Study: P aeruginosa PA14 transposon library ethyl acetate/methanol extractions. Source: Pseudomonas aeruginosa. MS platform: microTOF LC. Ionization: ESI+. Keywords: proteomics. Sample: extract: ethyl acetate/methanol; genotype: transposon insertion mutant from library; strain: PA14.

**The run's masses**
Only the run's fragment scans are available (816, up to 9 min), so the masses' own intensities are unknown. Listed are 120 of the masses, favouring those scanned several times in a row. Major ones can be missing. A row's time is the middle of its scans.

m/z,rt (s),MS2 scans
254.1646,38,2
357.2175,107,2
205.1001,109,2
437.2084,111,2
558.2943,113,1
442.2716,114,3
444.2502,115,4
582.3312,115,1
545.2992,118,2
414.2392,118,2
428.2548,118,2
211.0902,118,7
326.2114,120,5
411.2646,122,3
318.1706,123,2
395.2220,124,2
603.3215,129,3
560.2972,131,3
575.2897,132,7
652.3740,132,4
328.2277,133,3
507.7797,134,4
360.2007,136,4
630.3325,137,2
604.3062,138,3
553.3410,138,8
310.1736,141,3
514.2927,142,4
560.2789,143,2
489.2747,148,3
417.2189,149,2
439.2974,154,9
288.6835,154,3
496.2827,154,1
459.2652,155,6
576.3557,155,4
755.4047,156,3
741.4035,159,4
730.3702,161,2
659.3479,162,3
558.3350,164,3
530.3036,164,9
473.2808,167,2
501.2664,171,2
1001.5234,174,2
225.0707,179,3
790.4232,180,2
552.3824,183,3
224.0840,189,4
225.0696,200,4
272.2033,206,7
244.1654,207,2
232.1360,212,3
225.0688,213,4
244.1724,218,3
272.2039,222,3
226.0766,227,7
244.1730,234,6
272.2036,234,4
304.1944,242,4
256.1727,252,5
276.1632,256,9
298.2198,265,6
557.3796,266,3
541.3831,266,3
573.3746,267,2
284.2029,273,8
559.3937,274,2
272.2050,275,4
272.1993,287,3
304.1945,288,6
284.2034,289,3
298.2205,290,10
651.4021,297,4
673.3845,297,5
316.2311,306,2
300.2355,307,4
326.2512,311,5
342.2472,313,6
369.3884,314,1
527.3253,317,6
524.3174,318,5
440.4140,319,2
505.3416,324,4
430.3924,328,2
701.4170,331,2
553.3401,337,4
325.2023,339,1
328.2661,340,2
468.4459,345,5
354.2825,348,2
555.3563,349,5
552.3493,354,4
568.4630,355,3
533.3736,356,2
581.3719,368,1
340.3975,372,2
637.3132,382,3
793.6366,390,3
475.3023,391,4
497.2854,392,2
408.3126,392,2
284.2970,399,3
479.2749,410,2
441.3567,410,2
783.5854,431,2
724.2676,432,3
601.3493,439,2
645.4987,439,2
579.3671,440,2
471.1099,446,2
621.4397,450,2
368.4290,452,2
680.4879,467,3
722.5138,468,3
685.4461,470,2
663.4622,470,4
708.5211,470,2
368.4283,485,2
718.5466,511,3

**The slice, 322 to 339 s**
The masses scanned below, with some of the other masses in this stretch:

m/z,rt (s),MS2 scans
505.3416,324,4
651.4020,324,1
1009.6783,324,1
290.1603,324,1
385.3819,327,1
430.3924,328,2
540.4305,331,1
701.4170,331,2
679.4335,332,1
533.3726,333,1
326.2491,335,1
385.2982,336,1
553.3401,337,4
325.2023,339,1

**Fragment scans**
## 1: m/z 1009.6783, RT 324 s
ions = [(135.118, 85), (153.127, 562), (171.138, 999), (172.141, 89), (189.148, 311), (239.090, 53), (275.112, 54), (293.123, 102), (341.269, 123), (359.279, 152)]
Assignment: [2M+H]+ of C26H48O9; a weak lead is Rha-C10-C10, CCCCCCCC(CC(=O)O)OC(=O)CC(CCCCCCC)OC1OC(C)C(O)C(O)C1O or something close to it. This ion alone may not settle the call. Confidence 0.61.
Fragment ions: 135.118 C10H15+; 153.127 C10H17O+; 171.138 C10H19O2+; 189.148 C10H21O3+; 239.090 C12H15O5+; 275.112 C12H19O7+; 293.123 C12H21O8+; 341.269 C20H37O4+; 359.279 C20H39O5+

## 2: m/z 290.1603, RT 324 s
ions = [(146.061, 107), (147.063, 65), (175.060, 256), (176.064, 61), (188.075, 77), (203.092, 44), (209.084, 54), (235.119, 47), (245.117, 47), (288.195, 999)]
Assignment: Ion formula probably C14H20N5O2+. Much of the strong signal is not assigned to this ion.

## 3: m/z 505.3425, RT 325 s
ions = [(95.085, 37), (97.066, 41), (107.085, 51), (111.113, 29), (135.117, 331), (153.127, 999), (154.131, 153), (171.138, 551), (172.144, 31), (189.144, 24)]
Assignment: Comes out with scan 1, and together they fit one molecule, C26H48O9, as [2M+H]+ there and [M+H]+ here. Likely Rha-C10-C10, CCCCCCCC(CC(=O)O)OC(=O)CC(CCCCCCC)OC1OC(C)C(O)C(O)C1O or a close isomer (C26H48O9, [M+H]+). Confidence 0.80. Likely class: Fatty Acyls.
Fragment ions: 97.066 C6H9O+; 107.085 C8H11+; 135.117 C10H15+; 153.127 C10H17O+; 171.138 C10H19O2+

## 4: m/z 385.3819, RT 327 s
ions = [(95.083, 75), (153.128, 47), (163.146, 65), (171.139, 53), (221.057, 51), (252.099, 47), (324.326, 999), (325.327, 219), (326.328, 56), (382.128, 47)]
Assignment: Ion formula probably C23H49N2O2+. This scan alone may not settle the call. Confidence 0.68.
Fragment ions: 153.128 C10H17O+; 163.146 C12H19+; 171.139 C10H19O2+; 324.326 C21H42NO+ loss of C2H7NO
Candidates for C23H48N2O2 [M+H]+, with the chance of each: N,N-dimethyl-3-(octadecanoylamino)propan-1-amine oxide, CCCCCCCCCCCCCCCCCC(=O)NCCC[N+](C)(C)[O-], p=0.31; not listed, p=0.69

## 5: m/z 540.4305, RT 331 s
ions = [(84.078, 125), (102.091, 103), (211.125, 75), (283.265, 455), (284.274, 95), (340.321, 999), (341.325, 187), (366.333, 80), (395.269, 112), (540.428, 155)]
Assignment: Likely formula C31H57NO6 ([M+H]+, ion C31H58NO6+). Confidence 0.75. Likely class: Fatty Acyls. This scan alone may not settle the call.
Fragment ions: 102.091 C5H12NO+; 283.265 C18H35O2+; 340.321 C21H42NO2+; 366.333 C23H44NO2+; 540.428 C31H58NO6+ precursor
Candidates for C31H57NO6 [M+H]+, with the chance of each: CCCCCCCCCCCCCCCC(=O)OCCN1C(C)(C)CC(OC(=O)CCC(=O)O)CC1(C)C (in silico), p=0.18; not listed, p=0.82

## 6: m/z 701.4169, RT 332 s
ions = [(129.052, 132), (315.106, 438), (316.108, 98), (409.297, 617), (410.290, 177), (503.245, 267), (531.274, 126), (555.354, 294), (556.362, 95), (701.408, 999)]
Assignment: [M+Na]+ of C34H62O13; a weak lead is CCCCCCCCCC(CC(=O)O)OC(=O)CC(CCCCCCC)OC1OC(C)C(O)C(O)C1OC1OC(C)C(O)C(O)C1O or something close to it. Confidence 0.52. Likely class: Fatty Acyls.
Fragment ions: 129.052 C4H10NaO3+; 701.408 C34H62NaO13+ precursor
Candidates for C34H62O13 [M+Na]+, with the chance of each: CCCCCCCCCC(CC(=O)O)OC(=O)CC(CCCCCCC)OC1OC(C)C(O)C(O)C1OC1OC(C)C(O)C(O)C1O, p=0.38; not listed, p=0.62

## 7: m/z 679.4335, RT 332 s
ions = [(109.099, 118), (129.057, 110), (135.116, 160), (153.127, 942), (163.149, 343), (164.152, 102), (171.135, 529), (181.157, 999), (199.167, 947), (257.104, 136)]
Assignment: Appears at about the same time as scan 6, and the two masses fit one molecule, C34H62O13, as [M+Na]+ there and [M+H]+ here. Without that clue: [M+H]+ of C34H62O13; a weak lead is CCCCCCCCCC(CC(=O)OC(CCCCCCC)CC(=O)O)OC1OC(C)C(O)C(O)C1OC1OC(C)C(O)C(O)C1O or something close to it. Confidence 0.52. Likely class: Fatty Acyls.
Fragment ions: 109.099 C8H13+; 135.116 C10H15+; 153.127 C10H17O+; 163.149 C12H19+; 181.157 C12H21O+; 199.167 C12H23O2+; 257.104 C12H17O6+
Candidates for C34H62O13 [M+H]+, with the chance of each: CCCCCCCCCC(CC(=O)OC(CCCCCCC)CC(=O)O)OC1OC(C)C(O)C(O)C1OC1OC(C)C(O)C(O)C1O, p=0.17; CCCCCCCCCC(CC(=O)O)OC(=O)CC(CCCCCCC)OC1OC(C)C(O)C(O)C1OC1OC(C)C(O)C(O)C1O, p=0.14; not listed, p=0.69

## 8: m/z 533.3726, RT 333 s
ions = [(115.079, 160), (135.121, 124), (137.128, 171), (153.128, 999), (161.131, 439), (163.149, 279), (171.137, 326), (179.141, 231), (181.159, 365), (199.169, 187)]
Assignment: Ion formula probably C28H53O9+. Confidence 0.56.
Fragment ions: 153.128 C10H17O+; 161.131 C12H17+; 163.149 C12H19+; 171.137 C10H19O2+; 179.141 C12H19O+; 181.159 C12H21O+; 199.169 C12H23O2+

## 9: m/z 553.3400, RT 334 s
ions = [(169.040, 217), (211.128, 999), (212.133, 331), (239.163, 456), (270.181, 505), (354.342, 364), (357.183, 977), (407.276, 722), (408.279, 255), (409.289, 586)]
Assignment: Likely formula C28H50O9 ([M+Na]+, ion C28H50NaO9+). Confidence 0.90. Likely class: Fatty Acyls. This scan alone may not settle the call.
Fragment ions: 211.128 C10H20NaO3+; 407.276 C22H40NaO5+; 409.289 C22H42NaO5+
Candidates for C28H50O9 [M+Na]+, with the chance of each: CCCCCCC=CCC(CC(=O)OC(CCCCCCC)CC(=O)O)OC1OC(C)C(O)C(O)C1O, p=0.16; CCCCCCCC=CC(CC(=O)O)OC(=O)CC(CCCCCCC)OC1OC(C)C(O)C(O)C1O (in silico), p=0.05; not listed, p=0.79

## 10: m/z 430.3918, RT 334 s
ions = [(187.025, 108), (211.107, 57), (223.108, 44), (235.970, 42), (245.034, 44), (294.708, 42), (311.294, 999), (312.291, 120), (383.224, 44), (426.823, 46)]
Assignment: [M]+ of C25H52NO4; a weak lead is bis(2-hydroxyethyl)-methyl-(2-octadecanoyloxyethyl)azanium, CCCCCCCCCCCCCCCCCC(=O)OCC[N+](C)(CCO)CCO or something close to it. This scan alone may not settle the call. Confidence 0.54.
Fragment ions: 311.294 C20H39O2+; 312.291 C19H38NO2+

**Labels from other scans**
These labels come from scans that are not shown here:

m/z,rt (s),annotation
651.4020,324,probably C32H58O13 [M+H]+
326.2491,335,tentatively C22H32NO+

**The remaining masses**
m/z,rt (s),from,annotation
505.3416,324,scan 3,"likely Rha-C10-C10 or an isomer, C26H48O9 [M+H]+"
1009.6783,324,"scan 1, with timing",probably [2M+H]+ of the molecule that gives 505.3416 (likely Rha-C10-C10 or an isomer)
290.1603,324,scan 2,tentatively C14H20N5O2+ (the spectrum may be mixed)
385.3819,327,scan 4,tentatively C23H49N2O2+
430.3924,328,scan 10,"tentatively bis(2-hydroxyethyl)-methyl-(2-octadecanoyloxyethyl)azanium or an isomer, C25H52NO4 [M]+, usually a lab contaminant"
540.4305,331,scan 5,probably C31H57NO6 [M+H]+
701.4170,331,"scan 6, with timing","tentatively CCCCCCCCCC(CC(=O)O)OC(=O)CC(CCCCCCC)OC1OC(C)C(O)C(O)C1OC1OC(C)C(O)C(O)C1O or an isomer, C34H62O13 [M+Na]+, though it may just be [M+Na]+ of the molecule that gives 679.4335 (C34H62O13)"
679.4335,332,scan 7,"tentatively CCCCCCCCCC(CC(=O)OC(CCCCCCC)CC(=O)O)OC1OC(C)C(O)C(O)C1OC1OC(C)C(O)C(O)C1O or an isomer, C34H62O13 [M+H]+"
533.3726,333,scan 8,tentatively C28H53O9+
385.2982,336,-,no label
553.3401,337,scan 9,probably C28H50O9 [M+Na]+
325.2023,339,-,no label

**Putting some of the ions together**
- At 324 s, 2 masses probably come from one molecule, likely Rha-C10-C10 or an isomer (C26H48O9): 505.3416 [M+H]+ and 1009.6783 [2M+H]+.